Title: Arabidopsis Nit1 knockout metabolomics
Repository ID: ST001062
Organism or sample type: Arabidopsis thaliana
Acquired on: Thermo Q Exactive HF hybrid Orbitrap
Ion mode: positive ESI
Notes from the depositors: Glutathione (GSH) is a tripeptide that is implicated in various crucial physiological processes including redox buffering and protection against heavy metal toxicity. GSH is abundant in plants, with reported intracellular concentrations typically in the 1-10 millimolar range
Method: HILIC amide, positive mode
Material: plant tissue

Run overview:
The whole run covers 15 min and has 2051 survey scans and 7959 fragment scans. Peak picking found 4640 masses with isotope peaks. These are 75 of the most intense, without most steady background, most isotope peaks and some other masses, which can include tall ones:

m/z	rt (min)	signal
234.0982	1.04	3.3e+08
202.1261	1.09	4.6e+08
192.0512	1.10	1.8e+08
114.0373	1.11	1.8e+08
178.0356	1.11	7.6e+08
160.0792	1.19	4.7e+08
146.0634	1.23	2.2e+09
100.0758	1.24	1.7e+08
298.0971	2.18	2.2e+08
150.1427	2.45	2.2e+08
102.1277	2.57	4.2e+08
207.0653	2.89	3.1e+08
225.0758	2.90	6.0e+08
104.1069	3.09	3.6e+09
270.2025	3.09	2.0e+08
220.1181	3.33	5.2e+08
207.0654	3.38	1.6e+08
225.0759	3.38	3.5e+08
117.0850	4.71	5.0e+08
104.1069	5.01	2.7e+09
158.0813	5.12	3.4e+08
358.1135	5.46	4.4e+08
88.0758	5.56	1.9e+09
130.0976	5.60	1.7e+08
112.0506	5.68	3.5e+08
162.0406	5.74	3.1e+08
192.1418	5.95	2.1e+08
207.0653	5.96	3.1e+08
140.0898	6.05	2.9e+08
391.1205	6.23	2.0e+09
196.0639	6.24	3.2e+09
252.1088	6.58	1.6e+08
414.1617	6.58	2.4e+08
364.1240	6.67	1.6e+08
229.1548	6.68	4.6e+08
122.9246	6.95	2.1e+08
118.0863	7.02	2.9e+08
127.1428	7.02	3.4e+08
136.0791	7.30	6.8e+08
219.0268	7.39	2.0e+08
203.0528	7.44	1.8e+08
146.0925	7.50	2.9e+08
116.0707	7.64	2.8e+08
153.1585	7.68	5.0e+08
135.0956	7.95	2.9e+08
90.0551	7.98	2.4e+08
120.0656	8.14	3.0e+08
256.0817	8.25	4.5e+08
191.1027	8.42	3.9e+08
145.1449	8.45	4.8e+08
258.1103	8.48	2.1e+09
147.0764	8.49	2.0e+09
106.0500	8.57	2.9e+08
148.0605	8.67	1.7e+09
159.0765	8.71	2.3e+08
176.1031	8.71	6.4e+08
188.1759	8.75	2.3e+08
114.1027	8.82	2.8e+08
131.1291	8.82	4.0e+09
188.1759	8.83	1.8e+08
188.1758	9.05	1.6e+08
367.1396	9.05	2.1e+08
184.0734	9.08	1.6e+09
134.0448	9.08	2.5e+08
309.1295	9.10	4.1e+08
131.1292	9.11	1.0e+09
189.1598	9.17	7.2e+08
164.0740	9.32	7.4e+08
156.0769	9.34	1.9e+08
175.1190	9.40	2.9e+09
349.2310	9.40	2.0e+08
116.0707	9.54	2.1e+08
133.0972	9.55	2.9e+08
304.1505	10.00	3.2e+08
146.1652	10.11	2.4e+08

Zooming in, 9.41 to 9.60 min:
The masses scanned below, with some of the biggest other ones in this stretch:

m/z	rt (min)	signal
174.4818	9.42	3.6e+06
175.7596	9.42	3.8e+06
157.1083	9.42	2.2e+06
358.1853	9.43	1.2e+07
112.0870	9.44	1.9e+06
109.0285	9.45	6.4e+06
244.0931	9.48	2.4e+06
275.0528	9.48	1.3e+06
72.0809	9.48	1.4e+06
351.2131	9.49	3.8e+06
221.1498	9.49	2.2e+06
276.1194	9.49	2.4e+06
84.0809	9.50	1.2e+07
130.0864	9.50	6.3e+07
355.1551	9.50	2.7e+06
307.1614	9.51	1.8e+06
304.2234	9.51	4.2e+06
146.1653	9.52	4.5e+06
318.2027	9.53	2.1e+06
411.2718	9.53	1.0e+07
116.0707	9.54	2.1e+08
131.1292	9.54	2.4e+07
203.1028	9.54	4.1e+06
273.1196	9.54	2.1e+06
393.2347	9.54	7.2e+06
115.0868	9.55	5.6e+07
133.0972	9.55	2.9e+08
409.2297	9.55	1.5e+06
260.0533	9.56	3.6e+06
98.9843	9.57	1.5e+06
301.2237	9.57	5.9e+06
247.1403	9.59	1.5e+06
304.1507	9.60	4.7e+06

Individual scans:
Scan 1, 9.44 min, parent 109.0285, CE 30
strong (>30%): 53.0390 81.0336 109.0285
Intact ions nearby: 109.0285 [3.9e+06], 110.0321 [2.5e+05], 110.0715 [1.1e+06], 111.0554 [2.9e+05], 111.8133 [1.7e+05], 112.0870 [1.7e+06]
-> Composition C6H5O2+; not identified further. Estimated probability 0.99.
Fragment ions: 53.0390 C4H5+ loss of C2O2; 81.0336 C5H5O+ loss of CO; 109.0285 precursor

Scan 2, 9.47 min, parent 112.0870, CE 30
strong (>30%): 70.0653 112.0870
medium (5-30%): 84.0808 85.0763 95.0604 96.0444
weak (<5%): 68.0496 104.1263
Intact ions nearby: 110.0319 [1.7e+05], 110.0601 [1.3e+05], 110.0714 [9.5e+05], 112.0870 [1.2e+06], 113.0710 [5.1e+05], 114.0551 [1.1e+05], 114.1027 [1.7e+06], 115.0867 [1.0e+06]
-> Composition C5H10N3+; not identified further. Possibly formed in the source. Estimated probability 1.00.
Fragment ions: 70.0653 C4H8N+ loss of CH2N2; 85.0763 C4H9N2+ loss of HCN; 95.0604 C5H7N2+ loss of NH3; 112.0870 precursor

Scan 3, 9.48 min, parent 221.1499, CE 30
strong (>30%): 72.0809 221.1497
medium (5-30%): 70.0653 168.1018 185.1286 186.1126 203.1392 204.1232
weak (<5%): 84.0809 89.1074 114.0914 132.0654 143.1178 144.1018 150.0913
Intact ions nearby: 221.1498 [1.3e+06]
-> Likely formula C9H20N2O4 ([M+H]+, ion C9H21N2O4+). Estimated probability 0.99. Class: Organooxygen compounds.
Fragment ions: 70.0653 C4H8N+; 72.0809 C4H10N+; 144.1018 C7H14NO2+ loss of C2H7NO2; 168.1018 C9H14NO2+ loss of 2 H2O + NH3; 185.1286 C9H17N2O2+ loss of 2 H2O; 186.1126 C9H16NO3+ loss of H2O + NH3; 203.1392 C9H19N2O3+ loss of H2O; 204.1232 C9H18NO4+ loss of NH3; 221.1497 precursor
Chance of each structure for C9H20N2O4 [M+H]+: NCCCCNCC(=O)C(O)C(O)CO (in silico) (18%); 2-(4-aminobutylamino)oxane-3,4,5-triol, NCCCCNC1OCC(O)C(O)C1O (7%); not listed (75%)

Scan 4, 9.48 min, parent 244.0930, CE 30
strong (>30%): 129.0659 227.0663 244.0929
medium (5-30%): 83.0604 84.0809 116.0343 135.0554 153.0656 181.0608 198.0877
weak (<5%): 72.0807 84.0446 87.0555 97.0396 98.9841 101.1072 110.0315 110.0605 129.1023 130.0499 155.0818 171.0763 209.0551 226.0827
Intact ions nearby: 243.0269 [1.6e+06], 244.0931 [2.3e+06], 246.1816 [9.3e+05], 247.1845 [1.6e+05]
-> Likely formula C9H13N3O5 ([M+H]+, ion C9H14N3O5+). Estimated probability 0.87.
Fragment ions: 83.0604 C4H7N2+; 84.0809 C5H10N+; 116.0343 C4H6NO3+; 129.0659 C5H9N2O2+; 135.0554 C7H7N2O+; 153.0656 C7H9N2O2+ loss of C2H5NO3; 171.0763 C7H11N2O3+ loss of C2H3NO2; 181.0608 C8H9N2O3+ loss of CH5NO2; 198.0877 C8H12N3O3+ loss of CH2O2; 227.0663 C9H11N2O5+ loss of NH3; 244.0929 precursor
Chance of each structure for C9H13N3O5 [M+H]+: gamma-Glutamyl-beta-cyanoalanine, N#CCC(NC(=O)CCC(N)C(=O)O)C(=O)O (6%); N#CCCC(NC(=O)CC(N)C(=O)O)C(=O)O (in silico) (6%); not listed (88%)

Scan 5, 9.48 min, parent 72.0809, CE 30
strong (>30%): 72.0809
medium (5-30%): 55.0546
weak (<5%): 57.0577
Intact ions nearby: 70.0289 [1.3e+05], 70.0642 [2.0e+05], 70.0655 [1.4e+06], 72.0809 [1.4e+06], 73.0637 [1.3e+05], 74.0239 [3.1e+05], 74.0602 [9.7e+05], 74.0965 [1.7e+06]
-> Composition C4H10N+; not identified further. Possibly formed in the source. Estimated probability 1.00.
Fragment ions: 55.0546 C4H7+ loss of NH3; 72.0809 precursor

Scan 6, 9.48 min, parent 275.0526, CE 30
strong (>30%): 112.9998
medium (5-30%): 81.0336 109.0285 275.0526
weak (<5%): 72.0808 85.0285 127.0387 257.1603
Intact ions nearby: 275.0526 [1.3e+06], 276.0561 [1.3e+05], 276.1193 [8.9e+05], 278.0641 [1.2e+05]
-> [M+H]+ of C7H15O9P; best candidate, uncertain: COP(=O)(O)OC1C(O)C(O)C(O)C(O)C1O. Estimated probability 0.66.
Fragment ions: 81.0336 C5H5O+; 109.0285 C6H5O2+; 112.9998 CH6O4P+; 275.0526 precursor
Chance of each structure for C7H15O9P [M+H]+: COP(=O)(O)OC1C(O)C(O)C(O)C(O)C1O (66%); not listed (34%)

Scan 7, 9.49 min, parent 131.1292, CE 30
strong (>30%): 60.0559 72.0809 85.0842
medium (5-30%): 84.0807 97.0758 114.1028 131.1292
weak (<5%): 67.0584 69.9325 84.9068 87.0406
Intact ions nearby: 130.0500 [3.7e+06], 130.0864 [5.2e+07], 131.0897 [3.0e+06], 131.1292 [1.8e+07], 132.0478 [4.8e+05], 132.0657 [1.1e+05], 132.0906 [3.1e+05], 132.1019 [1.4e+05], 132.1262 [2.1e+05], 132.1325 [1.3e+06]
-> Composition C5H15N4+; not identified further. Estimated probability 1.00. Class: Organonitrogen compounds.
Fragment ions: 72.0809 C4H10N+ loss of CH5N3; 114.1028 C5H12N3+ loss of NH3; 131.1292 precursor

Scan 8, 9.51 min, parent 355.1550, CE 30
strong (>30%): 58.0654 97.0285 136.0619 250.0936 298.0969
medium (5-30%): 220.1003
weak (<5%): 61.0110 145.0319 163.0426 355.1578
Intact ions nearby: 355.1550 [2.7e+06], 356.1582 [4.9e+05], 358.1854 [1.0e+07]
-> [M]+ of C14H23N6O3S, probably S-Adenosylmethioninamine, C[S+](CCCN)CC1OC(n2cnc3c(N)ncnc32)C(O)C1O. Estimated probability 0.82. Class: 5'-deoxyribonucleosides.
Fragment ions: 58.0654 C3H8N+; 97.0285 C5H5O2+; 136.0619 C5H6N5+ protonated adenine; 220.1003 C9H18NO3S+; 250.0936 C10H12N5O3+; 298.0969 C11H16N5O3S+ loss of C3H7N; 355.1578 precursor
Chance of each structure for C14H23N6O3S [M]+: S-Adenosylmethioninamine, C[S+](CCCN)CC1OC(n2cnc3c(N)ncnc32)C(O)C1O (82%); not listed (18%)

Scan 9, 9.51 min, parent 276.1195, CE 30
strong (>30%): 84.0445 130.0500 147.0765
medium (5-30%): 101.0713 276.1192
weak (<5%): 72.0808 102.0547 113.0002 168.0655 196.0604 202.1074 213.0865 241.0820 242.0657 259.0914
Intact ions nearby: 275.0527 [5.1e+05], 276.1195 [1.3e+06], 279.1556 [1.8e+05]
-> [M+H]+ of gamma-Glutamylglutamine (C10H17N3O6); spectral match. NC(=O)CCC(NC(=O)CCC(N)C(=O)O)C(=O)O The spectrum does not separate it from Glu-Gln (NC(=O)CCC(NC(=O)C(N)CCC(=O)O)C(=O)O). (Organic acids and derivatives > Carboxylic acids and derivatives).
Fragment ions: 84.0445 C4H6NO+; 101.0713 C4H9N2O+; 102.0547 C4H8NO2+; 130.0500 C5H8NO3+; 147.0765 C5H11N2O3+; 168.0655 C8H10NO3+; 196.0604 C9H10NO4+; 213.0865 C9H13N2O4+ loss of CH5NO2; 241.0820 C10H13N2O5+ loss of H2O + NH3; 276.1192 precursor

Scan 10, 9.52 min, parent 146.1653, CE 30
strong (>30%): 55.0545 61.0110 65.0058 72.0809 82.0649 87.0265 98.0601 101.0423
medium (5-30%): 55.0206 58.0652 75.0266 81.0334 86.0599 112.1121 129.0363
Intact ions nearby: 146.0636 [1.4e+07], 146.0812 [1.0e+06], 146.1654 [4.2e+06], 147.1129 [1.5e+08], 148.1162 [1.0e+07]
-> Likely spermidine, NCCCCNCCCN or a close isomer (C7H19N3, [M+H]+). Some main peaks are unassigned, so the spectrum may be mixed. The spectrum may be mixed.

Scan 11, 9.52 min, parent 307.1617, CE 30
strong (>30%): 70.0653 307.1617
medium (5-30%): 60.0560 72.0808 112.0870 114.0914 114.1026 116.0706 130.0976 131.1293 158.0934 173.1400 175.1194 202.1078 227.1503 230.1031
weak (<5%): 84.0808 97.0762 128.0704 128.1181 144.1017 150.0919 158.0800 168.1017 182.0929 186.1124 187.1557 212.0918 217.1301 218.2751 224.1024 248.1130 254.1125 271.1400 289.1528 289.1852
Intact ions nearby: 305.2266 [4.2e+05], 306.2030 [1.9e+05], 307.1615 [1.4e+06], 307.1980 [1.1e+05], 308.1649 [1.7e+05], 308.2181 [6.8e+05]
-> Likely formula C11H22N4O6 ([M+H]+, ion C11H23N4O6+). Estimated probability 0.94.
Fragment ions: 70.0653 C4H8N+; 72.0808 C4H10N+; 84.0808 C5H10N+; 112.0870 C5H10N3+; 114.0914 C6H12NO+; 114.1026 C5H12N3+; 116.0706 C5H10NO2+; 128.0704 C6H10NO2+; 130.0976 C5H12N3O+; 131.1293 C5H15N4+; 150.0919 C9H12NO+; 158.0934 C6H12N3O2+; 168.1017 C9H14NO2+; 173.1400 C7H17N4O+; 175.1194 C6H15N4O2+; 187.1557 C8H19N4O+; 202.1078 C9H16NO4+; 212.0918 C10H14NO4+; 217.1301 C8H17N4O3+ loss of C3H6O3; 227.1503 C10H19N4O2+ loss of CH4O4; 230.1031 C10H16NO5+ loss of CH7N3O; 248.1130 C10H18NO6+ loss of CH5N3; 307.1617 precursor

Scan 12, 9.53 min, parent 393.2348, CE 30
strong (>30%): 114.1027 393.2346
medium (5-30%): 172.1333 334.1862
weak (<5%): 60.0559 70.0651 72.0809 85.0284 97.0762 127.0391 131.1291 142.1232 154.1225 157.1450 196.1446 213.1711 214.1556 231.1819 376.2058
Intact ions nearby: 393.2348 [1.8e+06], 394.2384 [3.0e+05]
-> Likely formula C16H32N4O7 ([M+H]+, ion C16H33N4O7+). Estimated probability 0.96. Class: Fatty Acyls.
Fragment ions: 72.0809 C4H10N+; 85.0284 C4H5O2+; 97.0762 C5H9N2+; 114.1027 C5H12N3+; 154.1225 C9H16NO+; 172.1333 C9H18NO2+; 196.1446 C10H18N3O+; 213.1711 C10H21N4O+; 214.1556 C10H20N3O2+; 231.1819 C10H23N4O2+; 334.1862 C15H28NO7+ loss of CH5N3; 393.2346 precursor
Chance of each structure for C16H32N4O7 [M+H]+: CC(CCOC1OC(CO)C(O)C(O)C1O)C(=O)NCCCCNC(=N)N (in silico) (9%); CCC(COC1OC(CO)C(O)C(O)C1O)C(=O)NCCCCNC(=N)N (in silico) (7%); not listed (84%)

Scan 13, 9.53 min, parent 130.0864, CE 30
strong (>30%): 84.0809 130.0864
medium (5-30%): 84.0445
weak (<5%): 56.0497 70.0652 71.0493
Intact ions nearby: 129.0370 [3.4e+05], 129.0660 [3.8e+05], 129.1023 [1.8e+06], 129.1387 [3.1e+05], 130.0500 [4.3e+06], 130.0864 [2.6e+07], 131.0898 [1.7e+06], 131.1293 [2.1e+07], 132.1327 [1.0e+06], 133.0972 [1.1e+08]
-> Composition C6H12NO2+; not identified further. Estimated probability 1.00. Class: Carboxylic acids and derivatives. Possibly formed in the source.
Fragment ions: 84.0445 C4H6NO+ loss of C2H6O; 84.0809 C5H10N+ loss of CH2O2; 130.0864 precursor

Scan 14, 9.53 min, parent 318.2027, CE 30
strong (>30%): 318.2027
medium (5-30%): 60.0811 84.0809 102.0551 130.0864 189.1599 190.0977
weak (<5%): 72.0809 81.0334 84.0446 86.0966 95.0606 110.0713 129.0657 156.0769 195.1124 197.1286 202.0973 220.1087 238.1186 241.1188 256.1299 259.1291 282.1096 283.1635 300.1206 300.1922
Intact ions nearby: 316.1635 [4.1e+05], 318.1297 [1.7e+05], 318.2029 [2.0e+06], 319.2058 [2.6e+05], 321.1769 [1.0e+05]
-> Likely formula C14H27N3O5 ([M+H]+, ion C14H28N3O5+). Estimated probability 0.76. Class: Carboxylic acids and derivatives.
Fragment ions: 60.0811 C3H10N+; 72.0809 C4H10N+; 81.0334 C5H5O+; 84.0446 C4H6NO+; 84.0809 C5H10N+; 86.0966 C5H12N+; 95.0606 C5H7N2+; 102.0551 C4H8NO2+; 110.0713 C5H8N3+; 129.0657 C5H9N2O2+; 130.0864 C6H12NO2+; 156.0769 C6H10N3O2+; 189.1599 C9H21N2O2+; 202.0973 C11H12N3O+; 220.1087 C11H14N3O2+; 238.1186 C11H16N3O3+; 241.1188 C11H17N2O4+; 256.1299 C11H18N3O4+; 259.1291 C11H19N2O5+ loss of C3H9N; 300.1922 C14H26N3O4+ loss of H2O; 318.2027 precursor

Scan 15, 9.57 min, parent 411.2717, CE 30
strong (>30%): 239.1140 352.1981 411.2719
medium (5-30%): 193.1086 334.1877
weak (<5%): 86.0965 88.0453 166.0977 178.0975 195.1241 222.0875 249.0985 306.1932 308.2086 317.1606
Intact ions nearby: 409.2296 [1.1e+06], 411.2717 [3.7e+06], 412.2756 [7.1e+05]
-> Tentative composition C19H35N6O4+. Estimated probability 0.58.
Fragment ions: 86.0965 C5H12N+; 193.1086 C9H13N4O+; 195.1241 C9H15N4O+; 239.1140 C10H15N4O3+; 334.1877 C16H24N5O3+; 352.1981 C16H26N5O4+ loss of C3H9N; 411.2719 precursor

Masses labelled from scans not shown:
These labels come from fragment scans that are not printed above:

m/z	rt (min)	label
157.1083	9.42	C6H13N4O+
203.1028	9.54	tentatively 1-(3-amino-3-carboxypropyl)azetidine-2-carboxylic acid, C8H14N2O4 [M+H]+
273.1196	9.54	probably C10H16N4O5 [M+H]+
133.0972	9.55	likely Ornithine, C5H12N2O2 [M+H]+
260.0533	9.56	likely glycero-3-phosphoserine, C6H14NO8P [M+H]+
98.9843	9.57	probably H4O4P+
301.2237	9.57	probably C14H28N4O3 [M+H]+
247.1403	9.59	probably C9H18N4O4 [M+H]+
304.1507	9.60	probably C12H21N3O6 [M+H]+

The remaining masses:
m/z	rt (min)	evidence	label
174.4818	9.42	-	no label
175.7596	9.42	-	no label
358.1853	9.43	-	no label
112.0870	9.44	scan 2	C5H10N3+
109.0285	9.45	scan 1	C6H5O2+
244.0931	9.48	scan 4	probably C9H13N3O5 [M+H]+
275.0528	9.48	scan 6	tentatively COP(=O)(O)OC1C(O)C(O)C(O)C(O)C1O, C7H15O9P [M+H]+
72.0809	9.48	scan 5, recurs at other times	C4H10N+ (perhaps background, or a peak's tail)
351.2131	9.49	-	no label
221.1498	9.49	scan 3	probably C9H20N2O4 [M+H]+
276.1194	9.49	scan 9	putatively gamma-Glutamylglutamine or an isomer, C10H17N3O6 [M+H]+
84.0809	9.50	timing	probably an in-source fragment of the molecule that gives 130.0864 (C6H12NO2+)
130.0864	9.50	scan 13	C6H12NO2+
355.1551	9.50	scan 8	likely S-Adenosylmethioninamine, C14H23N6O3S [M]+
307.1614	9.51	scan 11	probably C11H22N4O6 [M+H]+
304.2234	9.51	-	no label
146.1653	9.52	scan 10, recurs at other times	likely spermidine or an isomer, C7H19N3 [M+H]+ (the spectrum may be mixed) (perhaps background, or a peak's tail)
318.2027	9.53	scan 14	probably C14H27N3O5 [M+H]+
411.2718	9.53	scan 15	tentatively C19H35N6O4+
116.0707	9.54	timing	probably [M+H-NH3]+ of the molecule that gives 133.0972 (likely Ornithine)
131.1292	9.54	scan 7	C5H15N4+
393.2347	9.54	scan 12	probably C16H32N4O7 [M+H]+
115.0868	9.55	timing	probably [M+H-H2O]+ of the molecule that gives 133.0972 (likely Ornithine)
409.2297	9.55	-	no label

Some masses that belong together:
- At 9.55 min, 3 masses probably come from one molecule, likely Ornithine (C5H12N2O2): 133.0972 [M+H]+, 115.0868 [M+H-H2O]+ and 116.0707 [M+H-NH3]+.